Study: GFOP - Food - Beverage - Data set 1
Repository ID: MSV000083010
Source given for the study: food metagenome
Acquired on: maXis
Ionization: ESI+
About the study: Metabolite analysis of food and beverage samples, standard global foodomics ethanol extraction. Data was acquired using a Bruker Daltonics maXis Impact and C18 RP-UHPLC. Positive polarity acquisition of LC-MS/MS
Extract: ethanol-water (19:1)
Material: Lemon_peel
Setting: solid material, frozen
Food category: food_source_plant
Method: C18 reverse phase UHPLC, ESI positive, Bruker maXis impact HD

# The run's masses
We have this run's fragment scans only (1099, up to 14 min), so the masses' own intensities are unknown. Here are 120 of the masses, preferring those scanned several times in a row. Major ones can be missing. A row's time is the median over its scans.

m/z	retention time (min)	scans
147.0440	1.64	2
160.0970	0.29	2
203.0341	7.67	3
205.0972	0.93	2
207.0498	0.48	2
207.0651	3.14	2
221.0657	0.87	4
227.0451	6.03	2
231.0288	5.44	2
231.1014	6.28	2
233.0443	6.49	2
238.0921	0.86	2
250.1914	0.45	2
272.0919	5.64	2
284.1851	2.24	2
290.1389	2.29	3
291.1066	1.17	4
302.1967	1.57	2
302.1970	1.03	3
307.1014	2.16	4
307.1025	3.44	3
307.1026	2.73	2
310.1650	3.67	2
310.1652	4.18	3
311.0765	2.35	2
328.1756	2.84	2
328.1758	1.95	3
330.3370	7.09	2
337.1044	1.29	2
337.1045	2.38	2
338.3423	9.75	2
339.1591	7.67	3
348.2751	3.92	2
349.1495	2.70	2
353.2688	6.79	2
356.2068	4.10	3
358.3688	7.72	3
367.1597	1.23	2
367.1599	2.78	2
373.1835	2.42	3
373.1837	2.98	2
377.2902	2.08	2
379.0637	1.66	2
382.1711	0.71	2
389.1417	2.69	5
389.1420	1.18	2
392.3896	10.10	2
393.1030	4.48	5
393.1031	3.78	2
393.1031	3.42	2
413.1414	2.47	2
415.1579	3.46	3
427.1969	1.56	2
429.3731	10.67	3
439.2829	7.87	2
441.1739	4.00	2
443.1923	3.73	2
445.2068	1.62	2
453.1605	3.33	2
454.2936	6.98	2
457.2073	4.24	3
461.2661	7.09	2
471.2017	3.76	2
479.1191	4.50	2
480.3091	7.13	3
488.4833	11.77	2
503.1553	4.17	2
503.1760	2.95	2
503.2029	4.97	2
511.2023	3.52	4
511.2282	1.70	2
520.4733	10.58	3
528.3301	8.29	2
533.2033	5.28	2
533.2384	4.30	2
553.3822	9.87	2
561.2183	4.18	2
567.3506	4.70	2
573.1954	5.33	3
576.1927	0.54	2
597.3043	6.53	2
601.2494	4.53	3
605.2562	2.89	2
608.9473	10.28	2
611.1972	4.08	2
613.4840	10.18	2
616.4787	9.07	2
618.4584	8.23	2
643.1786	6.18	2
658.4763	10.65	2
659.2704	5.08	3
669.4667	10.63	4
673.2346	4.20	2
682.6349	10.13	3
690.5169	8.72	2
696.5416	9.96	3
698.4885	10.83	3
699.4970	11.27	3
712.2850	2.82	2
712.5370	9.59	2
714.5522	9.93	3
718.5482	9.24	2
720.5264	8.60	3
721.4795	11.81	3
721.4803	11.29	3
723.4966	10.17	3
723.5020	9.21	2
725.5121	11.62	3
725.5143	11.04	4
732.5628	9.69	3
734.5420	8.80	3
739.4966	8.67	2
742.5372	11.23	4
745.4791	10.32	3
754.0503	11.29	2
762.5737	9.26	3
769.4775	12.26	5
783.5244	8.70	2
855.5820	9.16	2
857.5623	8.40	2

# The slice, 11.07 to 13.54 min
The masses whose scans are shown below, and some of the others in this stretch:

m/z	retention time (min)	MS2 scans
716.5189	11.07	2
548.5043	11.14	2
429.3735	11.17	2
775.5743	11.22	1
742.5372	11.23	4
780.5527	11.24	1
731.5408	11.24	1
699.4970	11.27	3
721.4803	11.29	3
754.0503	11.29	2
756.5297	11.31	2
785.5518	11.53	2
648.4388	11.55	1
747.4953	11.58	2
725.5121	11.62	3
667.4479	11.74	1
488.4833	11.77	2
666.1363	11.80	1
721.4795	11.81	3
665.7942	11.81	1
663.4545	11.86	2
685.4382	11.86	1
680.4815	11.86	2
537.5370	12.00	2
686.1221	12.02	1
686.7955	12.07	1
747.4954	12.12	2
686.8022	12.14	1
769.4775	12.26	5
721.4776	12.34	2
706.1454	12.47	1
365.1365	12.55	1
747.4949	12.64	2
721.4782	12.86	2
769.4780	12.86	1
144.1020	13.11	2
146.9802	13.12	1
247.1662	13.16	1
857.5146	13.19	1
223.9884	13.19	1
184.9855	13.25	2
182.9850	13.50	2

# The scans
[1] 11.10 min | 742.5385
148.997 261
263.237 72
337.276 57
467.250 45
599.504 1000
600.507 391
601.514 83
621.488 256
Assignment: [M+NH4]+ of C41H73O8P; a weak lead is CCCCCC=CCC=CCCCCCCCC(=O)OCC(COP(=O)(O)OCC)OC(=O)CCCCCCCC=CCC=CCCCCC or something close to it.
Peak assignments: m/z 621.488 C34H70O7P+ loss of C7H7NO; m/z 599.504 C39H67O4+; m/z 263.237 C18H31O+

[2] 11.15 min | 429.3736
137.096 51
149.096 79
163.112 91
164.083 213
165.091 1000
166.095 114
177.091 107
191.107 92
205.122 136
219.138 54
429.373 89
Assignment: C29H49O2+; most likely C29H48O2 as [M+H]+. No structure assigned. Likely class: Prenol lipids.
Peak assignments: m/z 429.373 C29H49O2+ precursor; m/z 219.138 C14H19O2+; m/z 205.122 C13H17O2+; m/z 191.107 C12H15O2+; m/z 177.091 C11H13O2+; m/z 165.091 C10H13O2+; m/z 164.083 C10H12O2+•; m/z 163.112 C11H15O+; m/z 149.096 C10H13O+; m/z 137.096 C9H13O+

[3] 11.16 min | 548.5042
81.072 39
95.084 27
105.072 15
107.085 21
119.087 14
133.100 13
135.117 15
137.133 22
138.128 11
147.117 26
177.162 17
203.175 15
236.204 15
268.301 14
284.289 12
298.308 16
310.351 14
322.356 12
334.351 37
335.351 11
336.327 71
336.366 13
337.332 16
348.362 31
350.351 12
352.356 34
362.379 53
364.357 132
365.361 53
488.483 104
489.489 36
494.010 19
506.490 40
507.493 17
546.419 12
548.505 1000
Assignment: Precursor loses C2H4O2 to 488.483. Tentative formulas, best first: C35H66NO3+, score 0.94. The first would be C35H65NO3 as [M+H]+. Under C35H66NO3+: assigned product ions: 488.483 C33H62NO+, 364.357 C24H46NO+, 362.379 C25H48N+, 348.362 C24H46N+, 336.327 C22H42NO+, 268.301 C18H38N+, 147.117 C11H15+, 138.128 C9H16N+, 137.133 C10H17+, 135.117 C10H15+, 107.085 C8H11+. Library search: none.

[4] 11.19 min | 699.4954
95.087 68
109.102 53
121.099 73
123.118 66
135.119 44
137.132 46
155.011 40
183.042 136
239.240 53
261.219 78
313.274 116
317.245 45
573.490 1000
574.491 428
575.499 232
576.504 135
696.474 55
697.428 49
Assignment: [M+H]+ of C39H71O8P; a weak lead is CCC=CCC=CCC=CCCCCCCCC(=O)OC(COC(=O)CCCCCCCCCCCCCCC)COP(=O)(O)OCC or something close to it. Likely class: Glycerophospholipids.
Peak assignments: m/z 573.490 C37H65O4+ loss of C2H7O4P; m/z 313.274 C19H37O3+; m/z 183.042 C5H12O5P+; m/z 155.011 C3H8O5P+; m/z 137.132 C10H17+; m/z 123.118 C9H15+; m/z 109.102 C8H13+; m/z 95.087 C7H11+

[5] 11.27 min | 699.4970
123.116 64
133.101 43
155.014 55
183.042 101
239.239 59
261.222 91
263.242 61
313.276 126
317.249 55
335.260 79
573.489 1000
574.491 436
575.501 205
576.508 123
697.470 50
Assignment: [M+H]+ of C39H71O8P; a weak lead is CCC=CCC=CCC=CCCCCCCCC(=O)OC(COC(=O)CCCCCCCCCCCCCCC)COP(=O)(O)OCC or something close to it. Likely class: Glycerophospholipids.
Peak assignments: m/z 573.489 C37H65O4+ loss of C2H7O4P; m/z 335.260 C21H35O3+; m/z 317.249 C21H33O2+; m/z 261.222 C18H29O+; m/z 183.042 C5H12O5P+; m/z 133.101 C10H13+; m/z 123.116 C9H15+

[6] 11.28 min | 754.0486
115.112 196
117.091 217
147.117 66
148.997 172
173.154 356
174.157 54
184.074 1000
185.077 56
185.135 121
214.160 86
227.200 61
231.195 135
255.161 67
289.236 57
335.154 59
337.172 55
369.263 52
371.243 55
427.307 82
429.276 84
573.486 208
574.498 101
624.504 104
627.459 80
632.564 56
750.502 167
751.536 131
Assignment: Fragments with one fitting formula: 173.154 C10H21O2+, 147.117 C11H15+, 117.091 C6H13O2+, 115.112 C7H15O+. No confident formula. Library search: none.

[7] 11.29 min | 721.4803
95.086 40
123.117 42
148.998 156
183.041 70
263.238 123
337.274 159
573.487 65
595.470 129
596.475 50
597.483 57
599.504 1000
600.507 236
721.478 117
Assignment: Elutes with scan 4, and the two masses fit one molecule, C39H71O8P, as [M+H]+ there and [M+Na]+ here. That would make the ion C39H71NaO8P+.
Peak assignments: m/z 721.478 C39H71NaO8P+ precursor; m/z 599.504 C37H68NaO4+ loss of C2H3O4P; m/z 337.274 C21H37O3+; m/z 263.238 C18H31O+; m/z 148.998 C2H7NaO4P+; m/z 123.117 C9H15+; m/z 95.086 C7H11+

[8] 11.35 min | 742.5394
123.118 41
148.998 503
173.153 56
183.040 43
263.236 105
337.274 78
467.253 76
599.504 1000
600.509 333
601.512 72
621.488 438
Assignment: [M+NH4]+ of C41H73O8P; a weak lead is CCCCCC=CCC=CCCCCCCCC(=O)OCC(COP(=O)(O)OCC)OC(=O)CCCCCCCC=CCC=CCCCCC or something close to it.
Peak assignments: m/z 621.488 C34H70O7P+ loss of C7H7NO; m/z 599.504 C39H67O4+; m/z 337.274 C21H37O3+; m/z 173.153 C10H21O2+

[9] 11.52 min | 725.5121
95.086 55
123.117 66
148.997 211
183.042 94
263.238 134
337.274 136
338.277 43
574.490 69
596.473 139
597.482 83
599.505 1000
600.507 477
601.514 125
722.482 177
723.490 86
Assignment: C41H74O8P+; most likely C41H73O8P as [M+H]+. No structure assigned.
Peak assignments: m/z 599.505 C39H67O4+ loss of C2H7O4P; m/z 337.274 C21H37O3+; m/z 263.238 C18H31O+; m/z 183.042 C5H12O5P+; m/z 123.117 C9H15+; m/z 95.086 C7H11+

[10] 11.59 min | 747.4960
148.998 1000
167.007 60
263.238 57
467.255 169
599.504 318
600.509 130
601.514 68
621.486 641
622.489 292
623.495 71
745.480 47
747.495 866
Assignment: Elutes with scan 9, and the two masses fit one molecule, C41H73O8P, as [M+H]+ there and [M+Na]+ here. [M+Na]+ of C41H73O8P; a weak lead is CCCCCC=CCC=CCCCCCCCC(=O)OCC(COP(=O)(O)OCC)OC(=O)CCCCCCCC=CCC=CCCCCC or something close to it. Likely class: Glycerophospholipids.
Peak assignments: m/z 747.495 C41H73NaO8P+ precursor; m/z 599.504 C39H67O4+ loss of C2H6NaO4P; m/z 263.238 C18H31O+; m/z 148.998 C2H7NaO4P+

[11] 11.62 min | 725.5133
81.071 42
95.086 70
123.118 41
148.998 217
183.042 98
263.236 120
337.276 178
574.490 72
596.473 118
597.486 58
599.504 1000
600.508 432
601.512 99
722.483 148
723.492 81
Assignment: Appears at about the same time as scan 10, and together they fit one molecule, C41H73O8P, as [M+Na]+ there and [M+H]+ here. So this ion is probably C41H74O8P+.
Peak assignments: m/z 599.504 C39H67O4+ loss of C2H7O4P; m/z 263.236 C18H31O+; m/z 183.042 C5H12O5P+; m/z 123.118 C9H15+; m/z 95.086 C7H11+; m/z 81.071 C6H9+

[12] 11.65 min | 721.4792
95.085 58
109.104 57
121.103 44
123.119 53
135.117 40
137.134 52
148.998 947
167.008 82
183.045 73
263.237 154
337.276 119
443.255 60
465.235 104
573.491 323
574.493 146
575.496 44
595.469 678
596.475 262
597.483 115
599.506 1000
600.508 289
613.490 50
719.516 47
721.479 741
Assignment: Best ion formula, uncertain: C39H71NaO8P+.

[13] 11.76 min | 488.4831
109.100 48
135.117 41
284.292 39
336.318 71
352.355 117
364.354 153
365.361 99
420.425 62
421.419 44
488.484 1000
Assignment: Best ion formula, uncertain: C33H62NO+. This scan alone may not settle the call.

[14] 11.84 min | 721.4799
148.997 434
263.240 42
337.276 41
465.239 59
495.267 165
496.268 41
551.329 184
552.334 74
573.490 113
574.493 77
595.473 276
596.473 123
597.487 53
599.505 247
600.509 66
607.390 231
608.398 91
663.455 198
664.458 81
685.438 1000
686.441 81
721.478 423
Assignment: Best ion formula, uncertain: C39H71NaO8P+.

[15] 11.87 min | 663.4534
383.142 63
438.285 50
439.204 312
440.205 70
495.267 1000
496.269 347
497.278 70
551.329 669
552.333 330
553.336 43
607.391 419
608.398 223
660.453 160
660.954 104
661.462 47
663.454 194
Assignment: Tris(2,4-di-tert-butylphenyl)phosphate, C42H63O4P, [M+H]+, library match (level 2). SMILES CC(C)(C)c1ccc(OP(=O)(Oc2ccc(C(C)(C)C)cc2C(C)(C)C)Oc2ccc(C(C)(C)C)cc2C(C)(C)C)c(C(C)(C)C)c1.
Peak assignments: m/z 663.454 C42H64O4P+ precursor; m/z 608.398 C38H57O4P+•; m/z 607.391 C38H56O4P+ loss of C4H8; m/z 551.329 C34H48O4P+ loss of C8H16; m/z 495.267 C30H40O4P+ loss of C12H24; m/z 439.204 C26H32O4P+; m/z 383.142 C22H24O4P+

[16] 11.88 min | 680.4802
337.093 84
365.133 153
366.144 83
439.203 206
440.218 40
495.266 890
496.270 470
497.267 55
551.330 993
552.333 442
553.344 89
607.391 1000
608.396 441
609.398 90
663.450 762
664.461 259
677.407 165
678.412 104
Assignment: Comes out with scan 15, and the two masses fit one molecule, C42H63O4P, as [M+H]+ there and [M+NH4]+ here. Likely Tris(2,4-di-tert-butylphenyl)phosphate, CC(C)(C)c1ccc(OP(=O)(Oc2ccc(C(C)(C)C)cc2C(C)(C)C)Oc2ccc(C(C)(C)C)cc2C(C)(C)C)c(C(C)(C)C)c1 (C42H63O4P, [M+NH4]+). Likely class: Organic phosphoric acids and derivatives.
Peak assignments: m/z 664.461 C42H65O4P+•; m/z 607.391 C38H56O4P+ loss of C4H11N; m/z 553.344 C34H50O4P+ loss of C8H17N; m/z 551.330 C34H48O4P+ loss of C8H19N; m/z 495.266 C30H40O4P+ loss of C12H27N; m/z 439.203 C26H32O4P+
Chance of each structure for C42H63O4P [M+NH4]+: Tris(2,4-di-tert-butylphenyl)phosphate, CC(C)(C)c1ccc(OP(=O)(Oc2ccc(C(C)(C)C)cc2C(C)(C)C)Oc2ccc(C(C)(C)C)cc2C(C)(C)C)c(C(C)(C)C)c1, p=83%; none of these, p=17%

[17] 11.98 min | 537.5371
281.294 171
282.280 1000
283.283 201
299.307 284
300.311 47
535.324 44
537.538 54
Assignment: [M+H]+ of C34H68N2O2; a weak lead is N-[2-(hexadecanoylamino)ethyl]hexadecanamide, CCCCCCCCCCCCCCCC(=O)NCCNC(=O)CCCCCCCCCCCCCCC or something close to it. Likely class: Fatty Acyls.
Peak assignments: m/z 537.538 C34H69N2O2+ precursor; m/z 299.307 C18H39N2O+; m/z 282.280 C18H36NO+; m/z 281.294 C18H37N2+

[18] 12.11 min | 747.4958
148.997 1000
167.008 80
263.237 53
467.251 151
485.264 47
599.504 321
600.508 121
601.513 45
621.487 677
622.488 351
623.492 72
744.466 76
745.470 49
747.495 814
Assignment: [M+Na]+ of C41H73O8P; a weak lead is CCCCCC=CCC=CCCCCCCCC(=O)OCC(COP(=O)(O)OCC)OC(=O)CCCCCCCC=CCC=CCCCCC or something close to it. Likely class: Glycerophospholipids.
Peak assignments: m/z 747.495 C41H73NaO8P+ precursor; m/z 599.504 C39H67O4+ loss of C2H6NaO4P; m/z 485.264 C23H43NaO7P+; m/z 263.237 C18H31O+; m/z 167.008 C2H9NaO5P+; m/z 148.997 C2H7NaO4P+

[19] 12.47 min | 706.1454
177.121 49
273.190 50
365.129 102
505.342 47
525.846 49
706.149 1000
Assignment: Formula C27H30F2N3O15P ([M+H]+), rings plus double bonds: 14. No structure assigned.

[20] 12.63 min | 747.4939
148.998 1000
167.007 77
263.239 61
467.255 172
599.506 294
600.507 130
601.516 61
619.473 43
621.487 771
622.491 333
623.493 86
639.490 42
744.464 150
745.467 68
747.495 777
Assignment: [M+Na]+ of C41H73O8P; a weak lead is CCCCCC=CCC=CCCCCCCCC(=O)OCC(COP(=O)(O)OCC)OC(=O)CCCCCCCC=CCC=CCCCCC or something close to it.
Peak assignments: m/z 747.495 C41H73NaO8P+ precursor; m/z 639.490 C39H69NaO3P+ loss of C2H4O5; m/z 601.516 C37H70NaO4+ loss of C4H3O4P; m/z 599.506 C39H67O4+ loss of C2H6NaO4P; m/z 148.998 C2H7NaO4P+

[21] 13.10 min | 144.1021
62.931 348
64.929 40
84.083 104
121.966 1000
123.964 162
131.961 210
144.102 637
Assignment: Reads as inorganic or metal-containing ion.

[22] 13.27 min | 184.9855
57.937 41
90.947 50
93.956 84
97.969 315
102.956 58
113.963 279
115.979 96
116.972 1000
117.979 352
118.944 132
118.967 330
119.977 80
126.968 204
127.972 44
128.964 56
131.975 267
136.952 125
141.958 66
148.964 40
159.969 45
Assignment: Reads as inorganic or metal-containing ion.

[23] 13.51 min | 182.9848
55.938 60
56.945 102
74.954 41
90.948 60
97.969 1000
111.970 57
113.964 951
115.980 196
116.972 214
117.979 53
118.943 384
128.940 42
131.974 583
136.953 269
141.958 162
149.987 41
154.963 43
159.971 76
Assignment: Reads as inorganic or metal-containing ion.

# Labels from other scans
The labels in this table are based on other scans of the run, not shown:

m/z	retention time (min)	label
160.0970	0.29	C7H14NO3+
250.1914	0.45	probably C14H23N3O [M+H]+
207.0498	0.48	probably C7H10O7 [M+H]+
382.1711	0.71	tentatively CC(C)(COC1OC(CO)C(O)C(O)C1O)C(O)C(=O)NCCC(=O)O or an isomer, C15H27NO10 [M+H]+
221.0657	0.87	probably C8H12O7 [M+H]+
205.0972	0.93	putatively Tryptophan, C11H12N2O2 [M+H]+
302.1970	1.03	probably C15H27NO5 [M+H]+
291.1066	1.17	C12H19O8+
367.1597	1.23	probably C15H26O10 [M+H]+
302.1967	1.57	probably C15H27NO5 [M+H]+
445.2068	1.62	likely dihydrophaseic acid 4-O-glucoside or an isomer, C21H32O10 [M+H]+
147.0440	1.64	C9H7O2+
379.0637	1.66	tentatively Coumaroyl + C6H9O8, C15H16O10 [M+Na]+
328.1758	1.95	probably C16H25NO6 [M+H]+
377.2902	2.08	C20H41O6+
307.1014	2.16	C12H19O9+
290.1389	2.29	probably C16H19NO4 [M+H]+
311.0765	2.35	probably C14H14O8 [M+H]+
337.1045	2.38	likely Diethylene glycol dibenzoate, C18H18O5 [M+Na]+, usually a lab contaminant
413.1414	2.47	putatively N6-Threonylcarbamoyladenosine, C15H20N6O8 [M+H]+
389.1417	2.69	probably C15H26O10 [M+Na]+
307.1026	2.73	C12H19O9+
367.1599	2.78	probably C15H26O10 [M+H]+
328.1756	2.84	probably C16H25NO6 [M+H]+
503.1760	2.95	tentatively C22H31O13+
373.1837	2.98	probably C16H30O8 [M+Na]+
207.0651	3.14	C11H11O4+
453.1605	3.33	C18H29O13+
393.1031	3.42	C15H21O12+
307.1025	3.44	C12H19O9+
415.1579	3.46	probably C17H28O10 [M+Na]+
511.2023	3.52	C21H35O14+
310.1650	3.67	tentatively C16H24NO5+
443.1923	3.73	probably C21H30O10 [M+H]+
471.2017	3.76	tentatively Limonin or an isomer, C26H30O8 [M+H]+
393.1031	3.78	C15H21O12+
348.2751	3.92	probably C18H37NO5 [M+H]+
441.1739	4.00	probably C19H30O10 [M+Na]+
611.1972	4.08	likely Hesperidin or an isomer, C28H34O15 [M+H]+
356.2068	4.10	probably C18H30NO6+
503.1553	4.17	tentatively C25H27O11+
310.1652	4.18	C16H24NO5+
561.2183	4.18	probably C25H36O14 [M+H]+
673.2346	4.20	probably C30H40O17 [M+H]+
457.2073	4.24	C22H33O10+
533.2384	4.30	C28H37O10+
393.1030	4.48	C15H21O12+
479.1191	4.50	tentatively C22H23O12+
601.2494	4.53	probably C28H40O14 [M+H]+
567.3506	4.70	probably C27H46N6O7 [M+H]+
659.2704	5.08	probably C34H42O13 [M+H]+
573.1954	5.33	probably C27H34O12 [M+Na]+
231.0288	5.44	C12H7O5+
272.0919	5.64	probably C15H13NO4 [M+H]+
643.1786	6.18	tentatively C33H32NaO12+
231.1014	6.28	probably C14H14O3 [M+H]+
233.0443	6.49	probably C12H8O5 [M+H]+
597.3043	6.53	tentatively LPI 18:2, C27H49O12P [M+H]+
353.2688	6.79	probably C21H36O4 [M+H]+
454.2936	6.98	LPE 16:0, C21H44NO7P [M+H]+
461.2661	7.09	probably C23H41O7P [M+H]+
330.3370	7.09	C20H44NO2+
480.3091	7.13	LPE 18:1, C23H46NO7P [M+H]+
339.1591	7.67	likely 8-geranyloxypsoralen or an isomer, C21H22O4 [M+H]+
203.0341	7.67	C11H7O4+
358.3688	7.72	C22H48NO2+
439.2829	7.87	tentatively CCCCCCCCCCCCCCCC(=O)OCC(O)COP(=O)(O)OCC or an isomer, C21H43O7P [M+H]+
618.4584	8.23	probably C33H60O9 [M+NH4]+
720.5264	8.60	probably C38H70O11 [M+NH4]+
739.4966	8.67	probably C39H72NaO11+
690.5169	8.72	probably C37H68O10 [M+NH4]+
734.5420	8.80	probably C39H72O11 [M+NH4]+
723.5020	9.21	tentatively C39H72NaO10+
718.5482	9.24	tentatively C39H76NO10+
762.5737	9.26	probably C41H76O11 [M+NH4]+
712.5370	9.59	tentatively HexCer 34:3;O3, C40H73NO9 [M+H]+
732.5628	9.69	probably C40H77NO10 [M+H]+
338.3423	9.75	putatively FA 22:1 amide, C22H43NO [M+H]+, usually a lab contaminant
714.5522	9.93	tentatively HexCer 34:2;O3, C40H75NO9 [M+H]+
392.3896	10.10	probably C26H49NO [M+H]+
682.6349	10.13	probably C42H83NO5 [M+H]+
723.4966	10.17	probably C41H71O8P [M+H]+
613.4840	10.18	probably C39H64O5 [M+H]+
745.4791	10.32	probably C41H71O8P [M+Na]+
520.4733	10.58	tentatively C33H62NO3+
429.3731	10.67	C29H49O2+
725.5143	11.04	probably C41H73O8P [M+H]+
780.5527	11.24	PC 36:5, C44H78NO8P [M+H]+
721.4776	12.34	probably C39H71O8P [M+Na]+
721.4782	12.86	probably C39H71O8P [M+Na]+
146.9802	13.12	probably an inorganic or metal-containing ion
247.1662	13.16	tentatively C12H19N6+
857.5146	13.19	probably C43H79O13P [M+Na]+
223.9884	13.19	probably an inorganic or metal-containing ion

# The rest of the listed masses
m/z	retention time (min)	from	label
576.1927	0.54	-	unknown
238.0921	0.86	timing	probably [M+NH4]+ of the molecule that gives 221.0657 (C8H12O7)
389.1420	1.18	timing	probably [M+Na]+ of the molecule that gives 367.1597 (C15H26O10)
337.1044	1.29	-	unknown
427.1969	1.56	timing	probably [M+H-H2O]+ of the molecule that gives 445.2068 (likely dihydrophaseic acid 4-O-glucoside or an isomer)
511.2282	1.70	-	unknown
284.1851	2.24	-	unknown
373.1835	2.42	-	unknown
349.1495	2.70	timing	probably [M+H-H2O]+ of the molecule that gives 367.1599 (C15H26O10)
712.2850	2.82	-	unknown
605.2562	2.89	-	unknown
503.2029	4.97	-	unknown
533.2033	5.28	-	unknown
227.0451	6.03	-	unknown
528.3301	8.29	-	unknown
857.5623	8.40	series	likely an ethoxylated polymer, one of a series 44.026 Da apart in neutral mass
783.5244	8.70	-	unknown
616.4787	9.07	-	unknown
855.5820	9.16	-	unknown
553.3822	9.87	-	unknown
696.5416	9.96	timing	probably [M+H-H2O]+ of the molecule that gives 714.5522 (tentatively HexCer 34:2;O3)
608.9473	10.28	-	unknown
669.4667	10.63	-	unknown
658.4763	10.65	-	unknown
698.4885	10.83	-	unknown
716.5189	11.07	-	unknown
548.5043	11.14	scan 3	unknown
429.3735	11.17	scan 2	probably C29H48O2 [M+H]+
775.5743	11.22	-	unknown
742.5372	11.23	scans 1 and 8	tentatively CCCCCC=CCC=CCCCCCCCC(=O)OCC(COP(=O)(O)OCC)OC(=O)CCCCCCCC=CCC=CCCCCC or an isomer, C41H73O8P [M+NH4]+
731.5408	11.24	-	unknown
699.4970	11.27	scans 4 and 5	tentatively CCC=CCC=CCC=CCCCCCCCC(=O)OC(COC(=O)CCCCCCCCCCCCCCC)COP(=O)(O)OCC or an isomer, C39H71O8P [M+H]+
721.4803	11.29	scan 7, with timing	probably [M+Na]+ of the molecule that gives 699.4970 (C39H71O8P)
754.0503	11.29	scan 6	unknown
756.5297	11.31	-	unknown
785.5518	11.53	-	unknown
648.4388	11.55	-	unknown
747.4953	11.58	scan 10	tentatively CCCCCC=CCC=CCCCCCCCC(=O)OCC(COP(=O)(O)OCC)OC(=O)CCCCCCCC=CCC=CCCCCC or an isomer, C41H73O8P [M+Na]+
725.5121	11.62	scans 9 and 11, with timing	probably [M+H]+ of the molecule that gives 747.4953 (C41H73O8P)
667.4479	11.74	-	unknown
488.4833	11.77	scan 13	tentatively C33H62NO+
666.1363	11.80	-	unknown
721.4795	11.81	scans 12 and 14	tentatively C39H71NaO8P+
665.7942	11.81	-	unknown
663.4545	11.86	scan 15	putatively Tris(2,4-di-tert-butylphenyl)phosphate, C42H63O4P [M+H]+, usually a lab contaminant
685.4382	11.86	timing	probably [M+Na]+ of the molecule that gives 663.4545 (putatively Tris(2,4-di-tert-butylphenyl)phosphate), usually a lab contaminant
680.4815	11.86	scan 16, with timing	probably [M+NH4]+ of the molecule that gives 663.4545 (putatively Tris(2,4-di-tert-butylphenyl)phosphate), usually a lab contaminant
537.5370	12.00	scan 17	tentatively N-[2-(hexadecanoylamino)ethyl]hexadecanamide or an isomer, C34H68N2O2 [M+H]+, usually a lab contaminant
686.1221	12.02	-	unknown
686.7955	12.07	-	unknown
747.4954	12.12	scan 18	tentatively CCCCCC=CCC=CCCCCCCCC(=O)OCC(COP(=O)(O)OCC)OC(=O)CCCCCCCC=CCC=CCCCCC or an isomer, C41H73O8P [M+Na]+
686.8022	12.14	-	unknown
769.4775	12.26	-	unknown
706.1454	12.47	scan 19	probably C27H30F2N3O15P [M+H]+
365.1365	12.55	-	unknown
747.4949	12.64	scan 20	tentatively CCCCCC=CCC=CCCCCCCCC(=O)OCC(COP(=O)(O)OCC)OC(=O)CCCCCCCC=CCC=CCCCCC or an isomer, C41H73O8P [M+Na]+
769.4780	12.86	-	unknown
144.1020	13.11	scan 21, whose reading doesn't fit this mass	unknown
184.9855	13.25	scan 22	probably an inorganic or metal-containing ion
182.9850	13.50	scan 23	probably an inorganic or metal-containing ion

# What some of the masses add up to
- At 0.87 min, 2 masses probably come from one molecule, C8H12O7: 221.0657 [M+H]+ and 238.0921 [M+NH4]+.
- At 1.23 min, 2 masses probably come from one molecule, C15H26O10: 367.1597 [M+H]+ and 389.1420 [M+Na]+.
- At 1.62 min, 2 masses probably come from one molecule, likely dihydrophaseic acid 4-O-glucoside or an isomer (C21H32O10): 445.2068 [M+H]+ and 427.1969 [M+H-H2O]+.
- At 2.78 min, 2 masses probably come from one molecule, C15H26O10: 367.1599 [M+H]+ and 349.1495 [M+H-H2O]+.
- At 9.93 min, 2 masses probably come from one molecule, tentatively HexCer 34:2;O3 (C40H75NO9): 714.5522 [M+H]+ and 696.5416 [M+H-H2O]+.
- At 11.27 min, 2 masses probably come from one molecule, tentatively CCC=CCC=CCC=CCCCCCCCC(=O)OC(COC(=O)CCCCCCCCCCCCCCC)COP(=O)(O)OCC or an isomer (C39H71O8P): 699.4970 [M+H]+ and 721.4803 [M+Na]+.
- At 11.58 min, 2 masses probably come from one molecule, tentatively CCCCCC=CCC=CCCCCCCCC(=O)OCC(COP(=O)(O)OCC)OC(=O)CCCCCCCC=CCC=CCCCCC or an isomer (C41H73O8P): 747.4953 [M+Na]+ and 725.5121 [M+H]+.
- At 11.86 min, 3 masses probably come from one molecule, putatively Tris(2,4-di-tert-butylphenyl)phosphate (C42H63O4P), usually a lab contaminant: 663.4545 [M+H]+, 685.4382 [M+Na]+ and 680.4815 [M+NH4]+.